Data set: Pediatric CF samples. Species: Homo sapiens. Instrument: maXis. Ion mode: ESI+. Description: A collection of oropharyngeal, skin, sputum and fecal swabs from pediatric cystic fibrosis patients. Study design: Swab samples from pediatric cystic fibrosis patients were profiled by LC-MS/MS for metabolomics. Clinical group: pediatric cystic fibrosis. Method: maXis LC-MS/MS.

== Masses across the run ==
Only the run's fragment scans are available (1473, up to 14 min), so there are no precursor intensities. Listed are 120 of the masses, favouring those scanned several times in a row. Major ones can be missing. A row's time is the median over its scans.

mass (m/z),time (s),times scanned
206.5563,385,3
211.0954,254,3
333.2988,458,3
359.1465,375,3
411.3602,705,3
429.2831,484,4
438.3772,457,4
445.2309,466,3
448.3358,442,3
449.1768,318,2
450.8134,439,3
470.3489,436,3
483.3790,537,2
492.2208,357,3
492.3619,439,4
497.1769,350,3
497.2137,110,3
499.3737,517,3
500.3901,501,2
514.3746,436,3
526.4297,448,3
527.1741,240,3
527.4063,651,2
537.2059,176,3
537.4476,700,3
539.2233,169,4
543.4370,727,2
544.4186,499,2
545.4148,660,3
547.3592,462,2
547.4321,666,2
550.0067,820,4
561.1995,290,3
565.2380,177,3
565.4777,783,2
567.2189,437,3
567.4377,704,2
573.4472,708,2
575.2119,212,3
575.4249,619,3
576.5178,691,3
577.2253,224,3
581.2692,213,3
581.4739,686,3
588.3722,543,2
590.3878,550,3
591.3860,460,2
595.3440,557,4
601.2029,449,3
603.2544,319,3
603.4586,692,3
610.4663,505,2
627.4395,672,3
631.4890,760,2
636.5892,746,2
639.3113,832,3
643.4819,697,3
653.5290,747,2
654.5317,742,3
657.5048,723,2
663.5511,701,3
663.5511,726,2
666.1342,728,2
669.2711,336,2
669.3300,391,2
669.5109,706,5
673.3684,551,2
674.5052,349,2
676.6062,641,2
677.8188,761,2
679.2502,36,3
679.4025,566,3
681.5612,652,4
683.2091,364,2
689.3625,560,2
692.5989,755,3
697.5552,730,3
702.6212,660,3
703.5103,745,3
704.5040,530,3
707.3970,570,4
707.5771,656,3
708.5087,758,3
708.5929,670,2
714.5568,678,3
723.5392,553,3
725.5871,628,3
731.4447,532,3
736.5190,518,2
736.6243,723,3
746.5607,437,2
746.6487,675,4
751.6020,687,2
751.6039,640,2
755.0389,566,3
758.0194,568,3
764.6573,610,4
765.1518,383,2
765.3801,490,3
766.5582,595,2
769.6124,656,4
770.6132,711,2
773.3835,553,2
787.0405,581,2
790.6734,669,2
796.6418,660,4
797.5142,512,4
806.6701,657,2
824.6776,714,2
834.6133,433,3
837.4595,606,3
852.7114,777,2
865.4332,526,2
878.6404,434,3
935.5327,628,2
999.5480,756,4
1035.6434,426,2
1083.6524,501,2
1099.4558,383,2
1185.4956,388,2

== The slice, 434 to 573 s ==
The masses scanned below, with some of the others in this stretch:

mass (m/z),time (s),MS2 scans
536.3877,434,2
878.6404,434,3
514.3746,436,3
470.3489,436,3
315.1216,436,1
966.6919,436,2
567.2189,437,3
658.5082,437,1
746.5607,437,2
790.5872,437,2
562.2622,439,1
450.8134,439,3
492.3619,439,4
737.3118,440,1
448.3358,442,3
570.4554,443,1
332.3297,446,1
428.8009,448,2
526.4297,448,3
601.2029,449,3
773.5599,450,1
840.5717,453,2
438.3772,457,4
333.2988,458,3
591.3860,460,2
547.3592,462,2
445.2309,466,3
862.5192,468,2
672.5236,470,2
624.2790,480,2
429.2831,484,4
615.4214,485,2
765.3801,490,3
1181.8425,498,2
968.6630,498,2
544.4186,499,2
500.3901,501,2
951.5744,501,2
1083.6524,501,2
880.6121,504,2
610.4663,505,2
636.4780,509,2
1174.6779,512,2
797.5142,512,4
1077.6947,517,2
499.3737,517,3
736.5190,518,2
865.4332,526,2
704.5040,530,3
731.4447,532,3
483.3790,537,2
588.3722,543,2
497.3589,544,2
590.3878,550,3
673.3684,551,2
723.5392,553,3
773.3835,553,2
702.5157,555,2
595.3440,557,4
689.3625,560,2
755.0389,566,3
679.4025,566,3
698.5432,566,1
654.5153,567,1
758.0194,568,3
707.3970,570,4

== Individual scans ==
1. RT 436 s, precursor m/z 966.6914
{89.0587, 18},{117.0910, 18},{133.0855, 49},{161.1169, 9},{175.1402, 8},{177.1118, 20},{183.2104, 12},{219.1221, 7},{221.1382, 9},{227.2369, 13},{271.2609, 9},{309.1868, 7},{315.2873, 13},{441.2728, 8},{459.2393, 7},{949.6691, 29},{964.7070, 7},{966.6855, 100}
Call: Low-mass fragments fit 161.1169 C8H17O3+, 133.0855 C6H13O3+, 117.0910 C6H13O2+, 89.0587 C4H9O2+. Formula: undetermined. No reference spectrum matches.

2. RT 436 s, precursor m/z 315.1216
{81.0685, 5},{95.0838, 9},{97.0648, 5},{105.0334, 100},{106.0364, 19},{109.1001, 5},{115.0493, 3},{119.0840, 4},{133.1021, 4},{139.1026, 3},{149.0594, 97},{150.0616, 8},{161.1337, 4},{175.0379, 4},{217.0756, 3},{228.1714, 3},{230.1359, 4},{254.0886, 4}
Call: Tentatively Diethylene glycol dibenzoate, O=C(OCCOCCOC(=O)c1ccccc1)c1ccccc1 (C18H18O5, [M+H]+). Confidence 0.68. Likely class: Benzene and substituted derivatives. This scan alone may not settle the call.
Structure candidates for C18H18O5 [M+H]+, most likely first: Diethylene glycol dibenzoate, O=C(OCCOCCOC(=O)c1ccccc1)c1ccccc1 0.68 | none of these 0.32
Peak formulas, by exact mass: 97.0648 C6H9O+ | 105.0334 C7H5O+ | 109.1001 C8H13+ | 149.0594 C9H9O2+

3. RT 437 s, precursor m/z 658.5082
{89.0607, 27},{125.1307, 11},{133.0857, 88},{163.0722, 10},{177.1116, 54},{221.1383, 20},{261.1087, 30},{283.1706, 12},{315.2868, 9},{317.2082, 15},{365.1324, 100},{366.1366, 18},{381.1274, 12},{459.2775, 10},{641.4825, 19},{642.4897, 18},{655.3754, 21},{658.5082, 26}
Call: C33H72NO11+; most likely C33H68O11 as [M+NH4]+. No structure assigned.

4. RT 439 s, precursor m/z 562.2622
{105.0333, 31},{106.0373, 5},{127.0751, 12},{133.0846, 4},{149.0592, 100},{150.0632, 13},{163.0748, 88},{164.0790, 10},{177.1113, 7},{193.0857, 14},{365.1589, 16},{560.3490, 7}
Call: C29H40NO10+; most likely C29H36O10 as [M+NH4]+. No structure assigned. Confidence 0.90. Likely class: Benzene and substituted derivatives.
Peak formulas, by exact mass: 105.0333 C7H5O+ | 127.0751 C7H11O2+ | 149.0592 C9H9O2+ | 163.0748 C10H11O2+ | 177.1113 C8H17O4+ | 193.0857 C11H13O3+ | 365.1589 C19H25O7+

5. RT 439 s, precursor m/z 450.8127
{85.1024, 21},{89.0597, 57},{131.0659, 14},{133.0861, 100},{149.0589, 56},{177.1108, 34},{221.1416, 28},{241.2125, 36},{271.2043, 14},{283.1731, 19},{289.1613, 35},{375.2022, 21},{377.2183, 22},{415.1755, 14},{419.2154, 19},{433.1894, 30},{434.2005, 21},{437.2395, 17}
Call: Low-mass fragments fit 133.0861 C6H13O3+, 89.0597 C4H9O2+. Formula: undetermined. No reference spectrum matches.

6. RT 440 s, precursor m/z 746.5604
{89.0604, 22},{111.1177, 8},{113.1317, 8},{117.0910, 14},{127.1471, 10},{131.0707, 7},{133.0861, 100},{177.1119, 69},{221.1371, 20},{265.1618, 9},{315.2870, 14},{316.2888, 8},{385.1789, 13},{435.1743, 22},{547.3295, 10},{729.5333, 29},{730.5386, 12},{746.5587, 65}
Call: Best ion formula, uncertain: C37H80NO13+. Confidence 0.53.
Structure candidates for C37H76O13 [M+NH4]+, most likely first: CCCCCCCCCCCCCOCCOCCOCCOCCOCCOCCOCCOCCOCCOCCOCCOCCO 0.28 | CC(C)CCCCCCCCCCOCCOCCOCCOCCOCCOCCOCCOCCOCCOCCOCCOCCO 0.04 | CCCCCCC(CCCCC)COCCOCCOCCOCCOCCOCCOCCOCCOCCOCCOCCOCCO 0.03 | none of these 0.65
Peak formulas, by exact mass: 89.0604 C4H9O2+ | 113.1317 C8H17+ | 117.0910 C6H13O2+ | 127.1471 C9H19+ | 131.0707 C6H11O3+ | 133.0861 C6H13O3+ | 177.1119 C8H17O4+ | 221.1371 C10H21O5+ | 315.2870 C19H39O3+ | 547.3295 C24H51O13+ | 729.5333 C37H77O13+ loss of NH3 | 746.5587 C37H80NO13+ (precursor)

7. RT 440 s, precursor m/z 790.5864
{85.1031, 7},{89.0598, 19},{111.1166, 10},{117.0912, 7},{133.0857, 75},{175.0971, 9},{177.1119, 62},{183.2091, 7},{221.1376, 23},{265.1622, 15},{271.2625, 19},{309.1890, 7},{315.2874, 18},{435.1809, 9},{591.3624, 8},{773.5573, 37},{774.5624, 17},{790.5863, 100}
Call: Best ion formula, uncertain: C39H84NO14+. Confidence 0.67.
Structure candidates for C39H80O14 [M+NH4]+, most likely first: CCCCCCCCCCCCCOCCOCCOCCOCCOCCOCCOCCOCCOCCOCCOCCOCCOCCO 0.22 | CC(C)CCCCCCCCCCOCCOCCOCCOCCOCCOCCOCCOCCOCCOCCOCCOCCOCCO 0.04 | none of these 0.74
Peak formulas, by exact mass: 89.0598 C4H9O2+ | 111.1166 C8H15+ | 117.0912 C6H13O2+ | 133.0857 C6H13O3+ | 177.1119 C8H17O4+ | 221.1376 C10H21O5+ | 271.2625 C17H35O2+ | 309.1890 C14H29O7+ | 315.2874 C19H39O3+ | 773.5573 C39H81O14+ loss of NH3 | 790.5863 C39H84NO14+ (precursor)

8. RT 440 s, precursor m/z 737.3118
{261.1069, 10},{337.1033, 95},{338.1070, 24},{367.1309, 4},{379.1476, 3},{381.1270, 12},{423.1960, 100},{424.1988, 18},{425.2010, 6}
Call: Formula candidates: C35H49N2O15+, score 0.11. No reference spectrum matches.

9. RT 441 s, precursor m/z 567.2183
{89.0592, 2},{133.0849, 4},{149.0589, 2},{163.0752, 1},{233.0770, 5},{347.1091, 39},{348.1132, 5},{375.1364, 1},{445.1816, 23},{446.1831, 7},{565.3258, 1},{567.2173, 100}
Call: Comes out with scan 4, and together they fit one molecule, C29H36O10, as [M+NH4]+ there and [M+Na]+ here. That would make the ion C29H36NaO10+.
Peak formulas, by exact mass: 89.0592 C4H9O2+ | 133.0849 C6H13O3+ | 149.0589 C9H9O2+ | 233.0770 C11H14NaO4+ | 347.1091 C16H20NaO7+ | 445.1816 C22H30NaO8+ | 567.2173 C29H36NaO10+ (precursor)

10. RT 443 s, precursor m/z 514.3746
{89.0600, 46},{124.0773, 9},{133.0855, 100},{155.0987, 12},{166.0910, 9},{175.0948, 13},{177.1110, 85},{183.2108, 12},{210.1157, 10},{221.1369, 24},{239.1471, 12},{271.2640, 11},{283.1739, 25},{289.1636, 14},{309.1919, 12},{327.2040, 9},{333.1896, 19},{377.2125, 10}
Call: Low-mass fragments fit 133.0855 C6H13O3+, 89.0600 C4H9O2+. Formula candidates: C28H52NO7+, score 0.09. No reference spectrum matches.

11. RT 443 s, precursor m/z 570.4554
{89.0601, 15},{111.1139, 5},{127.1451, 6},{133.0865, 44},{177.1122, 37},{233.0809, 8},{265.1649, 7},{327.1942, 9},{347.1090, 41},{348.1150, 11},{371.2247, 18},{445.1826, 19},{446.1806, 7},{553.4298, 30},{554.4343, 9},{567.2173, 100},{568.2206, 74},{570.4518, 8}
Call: Best ion formula, uncertain: C29H64NO9+. This scan alone may not settle the call. Much of the strong signal is not assigned to this ion.

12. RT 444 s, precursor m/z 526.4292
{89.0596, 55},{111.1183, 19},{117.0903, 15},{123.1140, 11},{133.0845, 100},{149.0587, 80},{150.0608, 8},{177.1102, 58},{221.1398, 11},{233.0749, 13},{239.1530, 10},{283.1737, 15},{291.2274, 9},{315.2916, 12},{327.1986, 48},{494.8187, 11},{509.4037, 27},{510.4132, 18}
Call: Best ion formula, uncertain: C27H60NO8+. Confidence 0.57.
Peak formulas, by exact mass: 117.0903 C6H13O2+ | 149.0587 C9H9O2+ | 283.1737 C12H27O7+ | 509.4037 C27H57O8+ loss of NH3

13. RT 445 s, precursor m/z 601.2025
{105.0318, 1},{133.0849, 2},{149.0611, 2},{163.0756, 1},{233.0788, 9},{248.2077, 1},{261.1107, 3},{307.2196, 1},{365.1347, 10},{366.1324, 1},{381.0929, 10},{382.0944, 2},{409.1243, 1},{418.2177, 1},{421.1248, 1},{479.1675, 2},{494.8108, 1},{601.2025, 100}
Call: Best ion formula, uncertain: C32H34NaO10+. This scan alone may not settle the call. Confidence 0.81.
Peak formulas, by exact mass: 105.0318 C5H6NaO+ | 133.0849 C6H13O3+ | 163.0756 C10H11O2+ | 233.0788 C11H14NaO4+ | 261.1107 C15H17O4+ | 365.1347 C20H22NaO5+ | 381.0929 C19H18NaO7+ | 409.1243 C21H22NaO7+ | 601.2025 C32H34NaO10+ (precursor)

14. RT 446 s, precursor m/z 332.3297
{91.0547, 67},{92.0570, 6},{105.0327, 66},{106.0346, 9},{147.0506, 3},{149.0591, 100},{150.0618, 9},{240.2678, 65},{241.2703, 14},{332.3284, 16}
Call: Best ion formula, uncertain: C23H42N+. This scan alone may not settle the call. Much of the strong signal is not assigned to this ion.

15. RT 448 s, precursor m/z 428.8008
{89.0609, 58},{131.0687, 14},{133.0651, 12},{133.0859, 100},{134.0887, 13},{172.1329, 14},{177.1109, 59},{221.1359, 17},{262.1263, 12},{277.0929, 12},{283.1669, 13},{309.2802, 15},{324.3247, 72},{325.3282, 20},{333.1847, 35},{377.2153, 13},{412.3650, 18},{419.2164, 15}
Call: Low-mass fragments fit 172.1329 C9H18NO2+, 133.0859 C6H13O3+. Formula: undetermined. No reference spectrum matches.

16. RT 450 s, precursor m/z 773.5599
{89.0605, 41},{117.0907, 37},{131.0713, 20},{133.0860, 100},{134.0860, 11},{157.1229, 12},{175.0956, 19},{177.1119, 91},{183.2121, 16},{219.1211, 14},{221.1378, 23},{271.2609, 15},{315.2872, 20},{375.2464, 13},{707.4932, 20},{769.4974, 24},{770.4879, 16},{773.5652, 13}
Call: Best ion formula, uncertain: C39H81O14+. Confidence 0.57. Likely class: Organooxygen compounds.
Structure candidates for C39H80O14 [M+H]+, most likely first: CCCCCCCCCCCCCOCCOCCOCCOCCOCCOCCOCCOCCOCCOCCOCCOCCOCCO 0.18 | none of these 0.82
Peak formulas, by exact mass: 117.0907 C6H13O2+ | 133.0860 C6H13O3+ | 175.0956 C8H15O4+ | 177.1119 C8H17O4+ | 219.1211 C10H19O5+ | 221.1378 C10H21O5+ | 271.2609 C17H35O2+ | 315.2872 C19H39O3+ | 707.4932 C37H71O12+ | 773.5652 C39H81O14+ (precursor)

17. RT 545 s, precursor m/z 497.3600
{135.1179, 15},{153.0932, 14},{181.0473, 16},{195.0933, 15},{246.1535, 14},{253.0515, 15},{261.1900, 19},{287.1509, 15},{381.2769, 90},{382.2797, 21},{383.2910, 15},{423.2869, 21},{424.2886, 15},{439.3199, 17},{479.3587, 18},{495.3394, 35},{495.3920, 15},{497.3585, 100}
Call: Best ion formula, uncertain: C30H50NaO4+. This scan alone may not settle the call.

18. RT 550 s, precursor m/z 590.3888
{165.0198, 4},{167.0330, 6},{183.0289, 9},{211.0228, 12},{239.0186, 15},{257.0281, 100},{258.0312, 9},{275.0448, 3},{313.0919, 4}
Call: Best ion formula, uncertain: C30H56NO10+. Confidence 0.69.
Peak formulas, by exact mass: 167.0330 C8H7O4+ | 183.0289 C8H7O5+ | 211.0228 C9H7O6+ | 239.0186 C10H7O7+ | 257.0281 C10H9O8+ | 313.0919 C14H17O8+

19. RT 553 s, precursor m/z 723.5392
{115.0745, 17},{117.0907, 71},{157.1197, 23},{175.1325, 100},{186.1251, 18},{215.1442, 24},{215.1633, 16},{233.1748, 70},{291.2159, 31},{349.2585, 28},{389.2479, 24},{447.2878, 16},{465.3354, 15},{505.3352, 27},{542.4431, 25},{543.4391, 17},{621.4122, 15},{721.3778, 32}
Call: Best ion formula, uncertain: C42H75O9+. Another ion of the same compound would help confirm this. Confidence 0.50.
Peak formulas, by exact mass: 115.0745 C6H11O2+ | 117.0907 C6H13O2+ | 175.1325 C9H19O3+ | 215.1633 C12H23O3+ | 233.1748 C12H25O4+ | 291.2159 C15H31O5+ | 349.2585 C18H37O6+ | 389.2479 C27H33O2+ | 505.3352 C26H49O9+ | 543.4391 C35H59O4+

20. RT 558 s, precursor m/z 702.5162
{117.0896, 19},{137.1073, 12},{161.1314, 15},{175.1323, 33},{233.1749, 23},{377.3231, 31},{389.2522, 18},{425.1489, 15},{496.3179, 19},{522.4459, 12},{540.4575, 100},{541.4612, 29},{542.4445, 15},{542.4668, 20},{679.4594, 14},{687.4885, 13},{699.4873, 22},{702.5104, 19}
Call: Low-mass fragments fit 161.1314 C12H17+, 137.1073 C8H13N2+. Formula: undetermined. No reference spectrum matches.

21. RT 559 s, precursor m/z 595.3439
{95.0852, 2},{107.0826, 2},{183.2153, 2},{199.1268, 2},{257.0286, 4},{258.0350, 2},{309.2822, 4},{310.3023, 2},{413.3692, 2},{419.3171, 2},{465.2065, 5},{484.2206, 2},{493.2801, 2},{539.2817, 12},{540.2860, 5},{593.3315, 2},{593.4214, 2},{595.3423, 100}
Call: Mass differences fit C4H8 to 539.2817. Low-mass fragments fit 95.0852 C7H11+. Formula: undetermined. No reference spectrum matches.

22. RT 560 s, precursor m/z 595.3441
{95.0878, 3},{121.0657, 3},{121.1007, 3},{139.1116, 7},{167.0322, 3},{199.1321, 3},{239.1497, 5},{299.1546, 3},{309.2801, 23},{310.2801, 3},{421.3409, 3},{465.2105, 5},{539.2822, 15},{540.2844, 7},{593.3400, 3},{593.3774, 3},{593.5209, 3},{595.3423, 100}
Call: Mass differences fit C4H8 to 539.2822. Low-mass fragments fit 139.1116 C9H15O+, 121.1007 C9H13+. Formula: undetermined. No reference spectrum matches.

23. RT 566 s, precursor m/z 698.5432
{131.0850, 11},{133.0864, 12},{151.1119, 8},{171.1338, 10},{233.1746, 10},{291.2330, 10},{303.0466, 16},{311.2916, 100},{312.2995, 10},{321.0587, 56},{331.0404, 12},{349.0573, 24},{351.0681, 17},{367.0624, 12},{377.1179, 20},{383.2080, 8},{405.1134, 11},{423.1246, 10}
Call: Best ion formula, uncertain: C36H76NO11+. This scan alone may not settle the call.

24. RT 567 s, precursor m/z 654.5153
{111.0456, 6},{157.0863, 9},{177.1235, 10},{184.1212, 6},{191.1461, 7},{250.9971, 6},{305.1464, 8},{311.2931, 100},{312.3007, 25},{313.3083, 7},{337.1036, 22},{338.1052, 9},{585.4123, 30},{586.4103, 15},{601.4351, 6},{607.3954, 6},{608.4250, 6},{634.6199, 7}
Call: Best ion formula, uncertain: C34H72NO10+. This scan alone may not settle the call. Confidence 0.72.
Structure candidates for C34H68O10 [M+NH4]+, most likely first: CCCCCCCCCCCCCCCCCC(=O)OCCOCCOCCOCCOCCOCCOCCOCCO 0.24 | none of these 0.76
Peak formulas, by exact mass: 157.0863 C8H13O3+ | 311.2931 C20H39O2+ | 313.3083 C20H41O2+

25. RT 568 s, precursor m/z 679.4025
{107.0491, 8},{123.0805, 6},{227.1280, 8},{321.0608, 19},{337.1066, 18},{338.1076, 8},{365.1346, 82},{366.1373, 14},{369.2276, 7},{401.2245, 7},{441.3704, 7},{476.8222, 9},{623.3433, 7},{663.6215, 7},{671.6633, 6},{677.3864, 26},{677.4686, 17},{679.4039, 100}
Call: Low-mass fragments fit 123.0805 C8H11O+, 107.0491 C7H7O+. Formula: undetermined. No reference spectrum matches.

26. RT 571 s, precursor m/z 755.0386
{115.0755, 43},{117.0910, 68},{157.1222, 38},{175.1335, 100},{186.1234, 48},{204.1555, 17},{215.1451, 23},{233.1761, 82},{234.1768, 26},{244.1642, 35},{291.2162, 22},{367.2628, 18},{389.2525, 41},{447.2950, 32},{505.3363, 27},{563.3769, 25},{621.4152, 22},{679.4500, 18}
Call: Low-mass fragments fit 157.1222 C9H17O2+, 117.0910 C6H13O2+, 115.0755 C6H11O2+. Formula: undetermined. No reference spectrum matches.

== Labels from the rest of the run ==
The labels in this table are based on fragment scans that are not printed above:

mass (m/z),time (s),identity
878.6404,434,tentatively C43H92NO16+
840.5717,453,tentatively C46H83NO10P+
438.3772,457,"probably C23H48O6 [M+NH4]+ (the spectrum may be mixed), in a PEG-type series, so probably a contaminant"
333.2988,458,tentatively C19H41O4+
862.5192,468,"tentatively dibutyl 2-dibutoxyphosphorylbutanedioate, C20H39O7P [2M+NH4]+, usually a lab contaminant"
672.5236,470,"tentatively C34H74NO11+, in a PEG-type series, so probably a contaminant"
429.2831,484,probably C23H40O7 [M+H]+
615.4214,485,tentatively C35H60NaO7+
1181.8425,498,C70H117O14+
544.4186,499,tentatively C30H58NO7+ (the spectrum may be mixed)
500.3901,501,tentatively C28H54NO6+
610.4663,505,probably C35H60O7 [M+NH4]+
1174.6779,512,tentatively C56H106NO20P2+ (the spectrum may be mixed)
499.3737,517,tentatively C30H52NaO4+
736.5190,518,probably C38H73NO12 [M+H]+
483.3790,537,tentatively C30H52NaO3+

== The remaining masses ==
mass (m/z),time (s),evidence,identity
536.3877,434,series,"probably an ethoxylated polymer, one of a series 44.026 Da apart in neutral mass"
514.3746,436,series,"probably an ethoxylated polymer, one of a series 44.026 Da apart in neutral mass"
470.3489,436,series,"probably an ethoxylated polymer, one of a series 44.026 Da apart in neutral mass"
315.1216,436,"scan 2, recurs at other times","tentatively Diethylene glycol dibenzoate, C18H18O5 [M+H]+, usually a lab contaminant (perhaps background, or a peak's tail)"
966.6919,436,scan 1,unknown
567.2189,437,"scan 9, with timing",probably [M+Na]+ of the molecule that gives 562.2622 (C29H36O10)
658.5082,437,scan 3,probably C33H68O11 [M+NH4]+
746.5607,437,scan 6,tentatively C37H80NO13+
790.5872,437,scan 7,tentatively C39H84NO14+
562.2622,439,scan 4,probably C29H36O10 [M+NH4]+
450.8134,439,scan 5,unknown
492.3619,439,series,"probably an ethoxylated polymer, one of a series 44.026 Da apart in neutral mass"
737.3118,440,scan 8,unknown
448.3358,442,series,"probably an ethoxylated polymer, one of a series 44.026 Da apart in neutral mass"
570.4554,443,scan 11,"tentatively C29H64NO9+ (the spectrum may be mixed), in a PEG-type series, so probably a contaminant"
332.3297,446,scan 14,tentatively C23H42N+ (the spectrum may be mixed)
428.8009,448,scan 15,unknown
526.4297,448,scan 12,"tentatively C27H60NO8+, in a PEG-type series, so probably a contaminant"
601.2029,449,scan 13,tentatively C32H34NaO10+
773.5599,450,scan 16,tentatively C39H81O14+
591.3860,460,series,"probably an ethoxylated polymer, one of a series 44.026 Da apart in neutral mass"
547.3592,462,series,"probably an ethoxylated polymer, one of a series 44.026 Da apart in neutral mass"
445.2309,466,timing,"probably [M+Na]+ of the molecule that gives 862.5192 (tentatively dibutyl 2-dibutoxyphosphorylbutanedioate), usually a lab contaminant"
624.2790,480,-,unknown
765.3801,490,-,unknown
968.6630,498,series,"probably an ethoxylated polymer, one of a series 44.026 Da apart in neutral mass"
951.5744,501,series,"probably an ethoxylated polymer, one of a series 44.026 Da apart in neutral mass"
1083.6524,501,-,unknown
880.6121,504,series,"probably an ethoxylated polymer, one of a series 44.026 Da apart in neutral mass"
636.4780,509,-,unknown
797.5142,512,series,"probably an ethoxylated polymer, one of a series 44.026 Da apart in neutral mass"
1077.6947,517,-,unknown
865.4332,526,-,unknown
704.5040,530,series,"probably an ethoxylated polymer, one of a series 44.026 Da apart in neutral mass"
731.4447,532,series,"probably an ethoxylated polymer, one of a series 44.026 Da apart in neutral mass"
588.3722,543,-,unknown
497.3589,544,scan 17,tentatively C30H50NaO4+
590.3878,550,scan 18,tentatively C30H56NO10+
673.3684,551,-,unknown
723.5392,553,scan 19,tentatively C42H75O9+
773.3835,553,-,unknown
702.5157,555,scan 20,unknown
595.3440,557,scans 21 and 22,unknown
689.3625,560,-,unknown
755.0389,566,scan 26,unknown
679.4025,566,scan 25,unknown
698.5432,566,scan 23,tentatively C36H76NO11+
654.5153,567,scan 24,tentatively C34H72NO10+
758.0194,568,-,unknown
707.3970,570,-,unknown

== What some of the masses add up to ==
- At 439 s, 2 masses probably come from one molecule, C29H36O10: 562.2622 [M+NH4]+ and 567.2189 [M+Na]+.
- At 468 s, 2 masses probably come from one molecule, tentatively dibutyl 2-dibutoxyphosphorylbutanedioate (C20H39O7P), usually a lab contaminant: 862.5192 [2M+NH4]+ and 445.2309 [M+Na]+.